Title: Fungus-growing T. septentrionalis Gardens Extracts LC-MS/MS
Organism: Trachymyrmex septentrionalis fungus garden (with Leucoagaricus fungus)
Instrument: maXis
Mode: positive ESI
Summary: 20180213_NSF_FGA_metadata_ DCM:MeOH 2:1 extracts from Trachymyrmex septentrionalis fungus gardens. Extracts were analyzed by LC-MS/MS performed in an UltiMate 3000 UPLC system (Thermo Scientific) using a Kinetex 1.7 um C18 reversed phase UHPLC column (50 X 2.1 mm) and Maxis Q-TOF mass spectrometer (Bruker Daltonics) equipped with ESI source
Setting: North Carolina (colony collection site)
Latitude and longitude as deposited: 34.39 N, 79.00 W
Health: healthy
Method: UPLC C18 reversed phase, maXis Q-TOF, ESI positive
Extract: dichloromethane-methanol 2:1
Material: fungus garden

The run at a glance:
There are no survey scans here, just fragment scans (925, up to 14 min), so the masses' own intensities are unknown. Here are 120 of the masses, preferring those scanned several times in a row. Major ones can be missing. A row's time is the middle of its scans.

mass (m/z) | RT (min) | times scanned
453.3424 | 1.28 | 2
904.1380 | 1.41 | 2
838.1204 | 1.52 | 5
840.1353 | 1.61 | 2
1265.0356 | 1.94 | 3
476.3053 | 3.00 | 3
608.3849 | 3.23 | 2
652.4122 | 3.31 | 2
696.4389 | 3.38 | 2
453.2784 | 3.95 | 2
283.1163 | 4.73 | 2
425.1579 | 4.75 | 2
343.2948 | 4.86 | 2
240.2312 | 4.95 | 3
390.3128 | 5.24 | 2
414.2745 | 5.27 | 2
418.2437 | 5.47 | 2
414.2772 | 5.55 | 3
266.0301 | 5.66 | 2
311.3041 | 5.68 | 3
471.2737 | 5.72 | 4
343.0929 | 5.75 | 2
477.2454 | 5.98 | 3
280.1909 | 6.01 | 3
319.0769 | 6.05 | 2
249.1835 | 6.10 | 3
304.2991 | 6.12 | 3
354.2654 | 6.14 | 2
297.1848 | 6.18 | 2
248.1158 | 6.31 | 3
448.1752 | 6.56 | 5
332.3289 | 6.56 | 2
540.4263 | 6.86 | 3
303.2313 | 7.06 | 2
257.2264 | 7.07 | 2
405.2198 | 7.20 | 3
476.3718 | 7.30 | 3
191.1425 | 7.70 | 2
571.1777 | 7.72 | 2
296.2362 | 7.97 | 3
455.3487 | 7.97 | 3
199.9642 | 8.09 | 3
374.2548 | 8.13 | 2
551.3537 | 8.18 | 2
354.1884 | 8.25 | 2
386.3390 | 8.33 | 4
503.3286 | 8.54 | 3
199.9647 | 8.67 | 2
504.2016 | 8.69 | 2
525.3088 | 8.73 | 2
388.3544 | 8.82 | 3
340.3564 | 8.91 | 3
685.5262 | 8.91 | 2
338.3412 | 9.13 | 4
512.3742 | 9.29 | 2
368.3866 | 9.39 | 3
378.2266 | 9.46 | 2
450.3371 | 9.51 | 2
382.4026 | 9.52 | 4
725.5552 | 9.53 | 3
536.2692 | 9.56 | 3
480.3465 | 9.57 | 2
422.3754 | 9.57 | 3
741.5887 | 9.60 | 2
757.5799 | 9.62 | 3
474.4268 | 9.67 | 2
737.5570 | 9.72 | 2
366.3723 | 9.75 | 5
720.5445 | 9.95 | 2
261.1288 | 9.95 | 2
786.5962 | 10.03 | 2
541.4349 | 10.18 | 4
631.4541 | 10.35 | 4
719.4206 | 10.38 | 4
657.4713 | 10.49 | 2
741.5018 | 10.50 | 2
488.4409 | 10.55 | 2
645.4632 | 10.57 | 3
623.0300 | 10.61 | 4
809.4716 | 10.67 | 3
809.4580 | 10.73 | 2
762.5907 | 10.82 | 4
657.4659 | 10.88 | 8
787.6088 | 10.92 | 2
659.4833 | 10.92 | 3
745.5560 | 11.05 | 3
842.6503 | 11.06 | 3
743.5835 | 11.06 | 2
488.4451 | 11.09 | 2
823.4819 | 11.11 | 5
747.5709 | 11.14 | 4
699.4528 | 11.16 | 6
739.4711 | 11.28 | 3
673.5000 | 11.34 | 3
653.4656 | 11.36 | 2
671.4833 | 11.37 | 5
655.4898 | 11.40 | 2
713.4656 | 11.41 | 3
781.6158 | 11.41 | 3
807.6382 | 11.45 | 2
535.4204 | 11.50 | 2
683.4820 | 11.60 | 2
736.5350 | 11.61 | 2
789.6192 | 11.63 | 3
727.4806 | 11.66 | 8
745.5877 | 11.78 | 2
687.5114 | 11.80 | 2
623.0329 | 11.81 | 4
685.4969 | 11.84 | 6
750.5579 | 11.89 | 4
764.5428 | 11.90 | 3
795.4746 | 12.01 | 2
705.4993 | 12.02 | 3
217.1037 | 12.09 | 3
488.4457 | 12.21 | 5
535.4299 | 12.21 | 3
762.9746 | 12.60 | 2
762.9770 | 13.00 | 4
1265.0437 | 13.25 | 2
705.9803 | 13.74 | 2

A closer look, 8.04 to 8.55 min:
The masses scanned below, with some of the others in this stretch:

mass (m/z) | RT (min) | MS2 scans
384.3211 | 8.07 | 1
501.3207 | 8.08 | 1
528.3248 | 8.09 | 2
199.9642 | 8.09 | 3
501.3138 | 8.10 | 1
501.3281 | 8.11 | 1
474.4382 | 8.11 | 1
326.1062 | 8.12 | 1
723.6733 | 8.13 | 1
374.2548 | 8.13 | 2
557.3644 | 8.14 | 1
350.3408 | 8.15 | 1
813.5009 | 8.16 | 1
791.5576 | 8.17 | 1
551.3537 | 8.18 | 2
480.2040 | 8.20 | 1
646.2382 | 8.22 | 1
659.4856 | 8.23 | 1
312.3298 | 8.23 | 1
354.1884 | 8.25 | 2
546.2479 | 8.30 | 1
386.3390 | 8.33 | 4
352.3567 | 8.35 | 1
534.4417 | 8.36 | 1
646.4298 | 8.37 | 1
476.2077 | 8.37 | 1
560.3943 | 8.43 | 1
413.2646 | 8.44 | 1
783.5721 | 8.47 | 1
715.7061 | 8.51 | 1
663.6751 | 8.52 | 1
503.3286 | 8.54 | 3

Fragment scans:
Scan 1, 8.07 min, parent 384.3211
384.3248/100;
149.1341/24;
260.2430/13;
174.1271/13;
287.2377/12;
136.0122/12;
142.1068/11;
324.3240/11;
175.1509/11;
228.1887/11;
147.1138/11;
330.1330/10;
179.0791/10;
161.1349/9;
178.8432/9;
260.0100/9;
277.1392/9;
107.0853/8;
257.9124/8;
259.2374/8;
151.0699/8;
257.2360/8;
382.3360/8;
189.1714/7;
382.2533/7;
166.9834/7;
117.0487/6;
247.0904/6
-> Tentative composition C24H43NNaO+. This ion alone may not settle the call.

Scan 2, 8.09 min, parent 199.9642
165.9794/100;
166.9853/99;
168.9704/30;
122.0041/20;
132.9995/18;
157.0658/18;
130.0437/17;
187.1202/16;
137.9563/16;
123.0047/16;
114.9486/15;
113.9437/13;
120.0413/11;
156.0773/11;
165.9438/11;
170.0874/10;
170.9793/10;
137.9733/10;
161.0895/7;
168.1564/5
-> Composition C7H6NS3+; not identified further. A better scan would help confirm this.

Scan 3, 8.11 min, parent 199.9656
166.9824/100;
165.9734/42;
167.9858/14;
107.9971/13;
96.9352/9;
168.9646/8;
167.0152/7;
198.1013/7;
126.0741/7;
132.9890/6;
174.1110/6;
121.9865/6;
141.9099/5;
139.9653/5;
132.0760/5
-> Tentative composition C7H6NS3+. This spectrum alone may not be enough to confirm it. Some main peaks are unassigned, so the spectrum may be mixed.

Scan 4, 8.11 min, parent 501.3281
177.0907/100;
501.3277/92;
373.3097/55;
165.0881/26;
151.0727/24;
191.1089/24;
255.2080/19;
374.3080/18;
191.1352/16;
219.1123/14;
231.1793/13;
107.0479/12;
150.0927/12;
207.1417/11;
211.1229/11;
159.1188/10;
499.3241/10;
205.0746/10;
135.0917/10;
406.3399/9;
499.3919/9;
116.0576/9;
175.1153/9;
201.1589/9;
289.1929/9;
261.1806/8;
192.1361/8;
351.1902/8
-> Small ions: 150.0927 C9H12NO+.

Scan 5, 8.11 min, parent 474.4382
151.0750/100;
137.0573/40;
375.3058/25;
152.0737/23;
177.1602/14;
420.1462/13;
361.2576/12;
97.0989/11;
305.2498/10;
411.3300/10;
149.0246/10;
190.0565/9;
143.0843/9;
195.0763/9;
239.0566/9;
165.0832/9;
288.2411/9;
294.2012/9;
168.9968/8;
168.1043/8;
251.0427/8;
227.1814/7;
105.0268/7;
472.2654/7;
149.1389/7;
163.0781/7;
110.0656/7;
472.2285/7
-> Small ions: 149.1389 C5H17N4O+.

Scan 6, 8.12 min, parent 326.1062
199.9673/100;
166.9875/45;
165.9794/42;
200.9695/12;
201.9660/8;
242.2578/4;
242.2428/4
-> Tentative composition C16H24NS3+. Confidence 0.53.
Assigned peaks: 199.9673 C7H6NS3+ (loss of C9H18); 165.9794 C7H4NS2+ (loss of C9H20S)

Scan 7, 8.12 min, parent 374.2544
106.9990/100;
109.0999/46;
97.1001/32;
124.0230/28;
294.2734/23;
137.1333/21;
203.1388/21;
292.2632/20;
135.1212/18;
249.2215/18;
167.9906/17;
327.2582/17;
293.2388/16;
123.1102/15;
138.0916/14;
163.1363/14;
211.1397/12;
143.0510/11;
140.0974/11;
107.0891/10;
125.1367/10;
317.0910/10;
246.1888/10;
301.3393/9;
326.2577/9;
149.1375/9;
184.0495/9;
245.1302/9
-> Small ions: 137.1333 C10H17+, 97.1001 C7H13+.

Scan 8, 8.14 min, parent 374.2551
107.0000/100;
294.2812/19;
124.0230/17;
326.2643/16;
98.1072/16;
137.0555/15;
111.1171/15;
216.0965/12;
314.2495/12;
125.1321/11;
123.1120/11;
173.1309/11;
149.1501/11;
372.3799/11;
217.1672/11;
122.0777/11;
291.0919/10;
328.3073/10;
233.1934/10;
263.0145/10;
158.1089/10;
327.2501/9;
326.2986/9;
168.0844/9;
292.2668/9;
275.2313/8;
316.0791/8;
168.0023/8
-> Small ions: 125.1321 C9H17+, 111.1171 C8H15+.

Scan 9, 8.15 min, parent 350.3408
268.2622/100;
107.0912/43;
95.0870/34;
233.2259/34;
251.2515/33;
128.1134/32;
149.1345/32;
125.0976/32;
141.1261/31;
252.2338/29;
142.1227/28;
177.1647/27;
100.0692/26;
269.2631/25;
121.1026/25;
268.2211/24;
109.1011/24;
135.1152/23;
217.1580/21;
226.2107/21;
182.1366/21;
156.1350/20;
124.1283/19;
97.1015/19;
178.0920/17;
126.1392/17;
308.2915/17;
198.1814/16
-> Small ions: 121.1026 C9H13+, 109.1011 C8H13+, 97.1015 C7H13+.

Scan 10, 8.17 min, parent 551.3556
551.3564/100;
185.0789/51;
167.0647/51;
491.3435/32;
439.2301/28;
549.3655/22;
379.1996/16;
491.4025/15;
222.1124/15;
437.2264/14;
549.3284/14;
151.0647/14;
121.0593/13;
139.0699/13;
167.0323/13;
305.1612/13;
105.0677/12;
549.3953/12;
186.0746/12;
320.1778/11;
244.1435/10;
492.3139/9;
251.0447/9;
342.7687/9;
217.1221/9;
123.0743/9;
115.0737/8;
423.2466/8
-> Tentative composition C29H52NaO8+. A better scan would help confirm this.

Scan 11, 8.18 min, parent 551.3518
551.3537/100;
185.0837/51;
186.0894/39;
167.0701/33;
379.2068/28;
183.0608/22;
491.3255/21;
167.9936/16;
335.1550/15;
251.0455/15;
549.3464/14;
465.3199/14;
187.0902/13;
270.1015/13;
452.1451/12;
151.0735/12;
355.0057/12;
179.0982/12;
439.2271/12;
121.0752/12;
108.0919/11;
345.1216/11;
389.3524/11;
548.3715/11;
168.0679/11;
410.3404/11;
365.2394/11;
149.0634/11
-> Tentative composition C29H52NaO8+. A better scan would help confirm this.

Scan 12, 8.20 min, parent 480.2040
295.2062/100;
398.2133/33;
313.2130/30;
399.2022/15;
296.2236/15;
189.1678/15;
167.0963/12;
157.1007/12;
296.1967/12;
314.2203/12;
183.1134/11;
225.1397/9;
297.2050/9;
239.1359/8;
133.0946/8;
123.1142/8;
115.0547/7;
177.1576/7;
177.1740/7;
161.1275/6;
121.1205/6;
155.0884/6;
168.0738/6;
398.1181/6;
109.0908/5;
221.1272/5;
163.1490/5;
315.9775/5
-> Small ions: 163.1490 C12H19+, 115.0547 C9H7+.

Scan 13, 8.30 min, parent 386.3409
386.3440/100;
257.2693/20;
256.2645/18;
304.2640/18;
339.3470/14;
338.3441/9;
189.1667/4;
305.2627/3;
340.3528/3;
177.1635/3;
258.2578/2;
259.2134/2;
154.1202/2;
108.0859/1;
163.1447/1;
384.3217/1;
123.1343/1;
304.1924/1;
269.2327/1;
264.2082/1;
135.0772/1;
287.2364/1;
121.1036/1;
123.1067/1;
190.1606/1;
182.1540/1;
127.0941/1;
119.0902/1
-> Tentative composition C26H44NO+.

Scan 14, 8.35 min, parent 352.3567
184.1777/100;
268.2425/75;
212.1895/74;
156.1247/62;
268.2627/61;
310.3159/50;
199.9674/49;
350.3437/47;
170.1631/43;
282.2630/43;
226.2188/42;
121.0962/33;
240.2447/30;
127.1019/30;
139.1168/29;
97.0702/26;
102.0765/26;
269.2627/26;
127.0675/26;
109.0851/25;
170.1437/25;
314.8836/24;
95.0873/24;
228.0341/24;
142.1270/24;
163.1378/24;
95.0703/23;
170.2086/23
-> Small ions: 121.0962 C4H13N2O2+.

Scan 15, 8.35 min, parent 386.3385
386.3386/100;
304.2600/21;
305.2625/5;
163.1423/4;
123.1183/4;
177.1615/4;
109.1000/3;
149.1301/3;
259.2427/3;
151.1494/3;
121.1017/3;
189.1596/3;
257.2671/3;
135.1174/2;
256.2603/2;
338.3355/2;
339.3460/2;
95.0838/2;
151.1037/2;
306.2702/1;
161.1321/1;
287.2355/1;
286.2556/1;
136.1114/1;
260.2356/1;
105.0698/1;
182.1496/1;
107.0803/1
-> Small ions: 151.1494 C11H19+, 135.1174 C10H15+, 121.1017 C9H13+, 105.0698 C8H9+.

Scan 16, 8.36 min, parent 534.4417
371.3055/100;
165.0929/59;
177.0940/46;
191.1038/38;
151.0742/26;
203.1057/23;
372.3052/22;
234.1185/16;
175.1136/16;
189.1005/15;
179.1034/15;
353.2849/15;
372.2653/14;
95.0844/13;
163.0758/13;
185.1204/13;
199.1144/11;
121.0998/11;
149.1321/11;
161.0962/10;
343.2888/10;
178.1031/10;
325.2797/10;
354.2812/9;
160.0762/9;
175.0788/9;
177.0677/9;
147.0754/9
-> Small ions: 147.0754 C5H11N2O3+.

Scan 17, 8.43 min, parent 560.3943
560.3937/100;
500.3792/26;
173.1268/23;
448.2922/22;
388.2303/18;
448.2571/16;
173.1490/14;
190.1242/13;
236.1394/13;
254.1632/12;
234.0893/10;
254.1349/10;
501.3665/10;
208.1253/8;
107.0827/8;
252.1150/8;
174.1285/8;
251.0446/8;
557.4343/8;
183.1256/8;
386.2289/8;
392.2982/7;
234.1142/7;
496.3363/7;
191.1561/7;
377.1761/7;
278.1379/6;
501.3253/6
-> Tentative composition C31H55NNaO6+. A better scan would help confirm this.

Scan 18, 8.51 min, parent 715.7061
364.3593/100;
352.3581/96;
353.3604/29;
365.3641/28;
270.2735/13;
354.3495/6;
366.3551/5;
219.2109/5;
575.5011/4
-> Tentative formulas, best first: C47H91N2O2+, score 0.61. If C47H91N2O2+: assigned product ions: 364.3593 C24H46NO+, 352.3581 C23H46NO+, 219.2109 C16H27+.

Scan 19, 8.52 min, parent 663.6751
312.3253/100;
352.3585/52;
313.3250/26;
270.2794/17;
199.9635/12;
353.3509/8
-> Tentative composition C43H87N2O2+. Confidence 0.72.
Assigned peaks: 353.3509 C22H45N2O+; 352.3585 C23H46NO+; 312.3253 C20H42NO+; 270.2794 C17H36NO+
Possible structures for C43H86N2O2 [M+H]+ (probability): N-[1-(icosanoylamino)propyl]icosanamide, CCCCCCCCCCCCCCCCCCCC(=O)NC(CC)NC(=O)CCCCCCCCCCCCCCCCCCC, p=42%; not listed, p=58%

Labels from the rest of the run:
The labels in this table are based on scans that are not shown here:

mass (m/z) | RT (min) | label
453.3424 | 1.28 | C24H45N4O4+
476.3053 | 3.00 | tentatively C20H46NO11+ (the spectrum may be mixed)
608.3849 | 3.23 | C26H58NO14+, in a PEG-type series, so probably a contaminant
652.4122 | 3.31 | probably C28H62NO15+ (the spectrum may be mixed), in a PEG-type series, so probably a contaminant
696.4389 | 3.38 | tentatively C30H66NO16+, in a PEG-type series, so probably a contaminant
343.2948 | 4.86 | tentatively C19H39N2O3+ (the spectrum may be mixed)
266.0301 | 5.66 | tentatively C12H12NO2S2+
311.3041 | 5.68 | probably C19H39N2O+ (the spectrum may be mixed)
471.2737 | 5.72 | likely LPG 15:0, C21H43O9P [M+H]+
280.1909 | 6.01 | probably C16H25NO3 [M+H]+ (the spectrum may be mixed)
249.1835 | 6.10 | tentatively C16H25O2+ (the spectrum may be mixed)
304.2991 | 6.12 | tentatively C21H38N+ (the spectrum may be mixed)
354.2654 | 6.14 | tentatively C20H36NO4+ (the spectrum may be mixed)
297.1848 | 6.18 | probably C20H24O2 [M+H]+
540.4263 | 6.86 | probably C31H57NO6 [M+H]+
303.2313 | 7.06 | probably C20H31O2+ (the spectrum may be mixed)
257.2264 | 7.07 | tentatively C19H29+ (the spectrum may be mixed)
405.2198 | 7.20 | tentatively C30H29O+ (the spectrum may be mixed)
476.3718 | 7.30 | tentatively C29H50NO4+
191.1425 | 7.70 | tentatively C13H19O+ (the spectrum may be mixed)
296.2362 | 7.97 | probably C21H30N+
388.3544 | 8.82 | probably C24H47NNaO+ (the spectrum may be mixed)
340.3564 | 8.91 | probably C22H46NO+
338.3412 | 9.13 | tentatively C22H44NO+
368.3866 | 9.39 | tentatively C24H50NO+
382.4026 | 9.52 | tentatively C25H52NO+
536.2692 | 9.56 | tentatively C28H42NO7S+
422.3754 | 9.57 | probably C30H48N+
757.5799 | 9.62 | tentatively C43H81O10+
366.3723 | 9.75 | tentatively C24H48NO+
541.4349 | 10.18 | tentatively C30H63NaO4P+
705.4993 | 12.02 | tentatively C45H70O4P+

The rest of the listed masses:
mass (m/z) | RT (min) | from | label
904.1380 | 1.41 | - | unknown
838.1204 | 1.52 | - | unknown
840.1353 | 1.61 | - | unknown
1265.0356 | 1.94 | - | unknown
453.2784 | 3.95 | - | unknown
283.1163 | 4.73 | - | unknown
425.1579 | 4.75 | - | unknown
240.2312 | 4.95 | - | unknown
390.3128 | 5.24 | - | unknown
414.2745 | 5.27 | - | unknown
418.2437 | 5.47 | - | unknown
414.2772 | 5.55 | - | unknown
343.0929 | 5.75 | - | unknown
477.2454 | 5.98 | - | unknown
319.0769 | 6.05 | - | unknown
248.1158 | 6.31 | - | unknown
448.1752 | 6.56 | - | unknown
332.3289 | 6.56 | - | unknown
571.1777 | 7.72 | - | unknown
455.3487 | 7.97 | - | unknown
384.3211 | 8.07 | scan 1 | tentatively C24H43NNaO+
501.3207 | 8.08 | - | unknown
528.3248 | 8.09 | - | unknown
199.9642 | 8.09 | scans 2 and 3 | probably C7H6NS3+
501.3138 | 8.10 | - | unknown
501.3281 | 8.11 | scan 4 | unknown
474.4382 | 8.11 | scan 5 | unknown
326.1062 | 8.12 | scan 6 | tentatively C16H24NS3+
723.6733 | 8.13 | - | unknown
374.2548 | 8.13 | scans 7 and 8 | unknown
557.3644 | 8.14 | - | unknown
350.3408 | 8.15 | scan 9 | unknown
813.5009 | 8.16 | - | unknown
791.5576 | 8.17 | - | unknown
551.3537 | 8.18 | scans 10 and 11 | tentatively C29H52NaO8+
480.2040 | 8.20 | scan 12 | unknown
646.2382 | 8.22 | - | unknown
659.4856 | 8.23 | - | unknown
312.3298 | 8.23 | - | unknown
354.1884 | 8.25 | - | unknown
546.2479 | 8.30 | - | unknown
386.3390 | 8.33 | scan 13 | tentatively C26H44NO+
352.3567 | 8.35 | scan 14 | unknown
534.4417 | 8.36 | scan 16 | unknown
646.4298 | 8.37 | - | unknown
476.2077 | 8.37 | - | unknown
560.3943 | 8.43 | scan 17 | tentatively C31H55NNaO6+
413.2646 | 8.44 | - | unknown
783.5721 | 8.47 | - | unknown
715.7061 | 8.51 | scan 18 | unknown
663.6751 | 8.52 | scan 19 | tentatively C43H87N2O2+
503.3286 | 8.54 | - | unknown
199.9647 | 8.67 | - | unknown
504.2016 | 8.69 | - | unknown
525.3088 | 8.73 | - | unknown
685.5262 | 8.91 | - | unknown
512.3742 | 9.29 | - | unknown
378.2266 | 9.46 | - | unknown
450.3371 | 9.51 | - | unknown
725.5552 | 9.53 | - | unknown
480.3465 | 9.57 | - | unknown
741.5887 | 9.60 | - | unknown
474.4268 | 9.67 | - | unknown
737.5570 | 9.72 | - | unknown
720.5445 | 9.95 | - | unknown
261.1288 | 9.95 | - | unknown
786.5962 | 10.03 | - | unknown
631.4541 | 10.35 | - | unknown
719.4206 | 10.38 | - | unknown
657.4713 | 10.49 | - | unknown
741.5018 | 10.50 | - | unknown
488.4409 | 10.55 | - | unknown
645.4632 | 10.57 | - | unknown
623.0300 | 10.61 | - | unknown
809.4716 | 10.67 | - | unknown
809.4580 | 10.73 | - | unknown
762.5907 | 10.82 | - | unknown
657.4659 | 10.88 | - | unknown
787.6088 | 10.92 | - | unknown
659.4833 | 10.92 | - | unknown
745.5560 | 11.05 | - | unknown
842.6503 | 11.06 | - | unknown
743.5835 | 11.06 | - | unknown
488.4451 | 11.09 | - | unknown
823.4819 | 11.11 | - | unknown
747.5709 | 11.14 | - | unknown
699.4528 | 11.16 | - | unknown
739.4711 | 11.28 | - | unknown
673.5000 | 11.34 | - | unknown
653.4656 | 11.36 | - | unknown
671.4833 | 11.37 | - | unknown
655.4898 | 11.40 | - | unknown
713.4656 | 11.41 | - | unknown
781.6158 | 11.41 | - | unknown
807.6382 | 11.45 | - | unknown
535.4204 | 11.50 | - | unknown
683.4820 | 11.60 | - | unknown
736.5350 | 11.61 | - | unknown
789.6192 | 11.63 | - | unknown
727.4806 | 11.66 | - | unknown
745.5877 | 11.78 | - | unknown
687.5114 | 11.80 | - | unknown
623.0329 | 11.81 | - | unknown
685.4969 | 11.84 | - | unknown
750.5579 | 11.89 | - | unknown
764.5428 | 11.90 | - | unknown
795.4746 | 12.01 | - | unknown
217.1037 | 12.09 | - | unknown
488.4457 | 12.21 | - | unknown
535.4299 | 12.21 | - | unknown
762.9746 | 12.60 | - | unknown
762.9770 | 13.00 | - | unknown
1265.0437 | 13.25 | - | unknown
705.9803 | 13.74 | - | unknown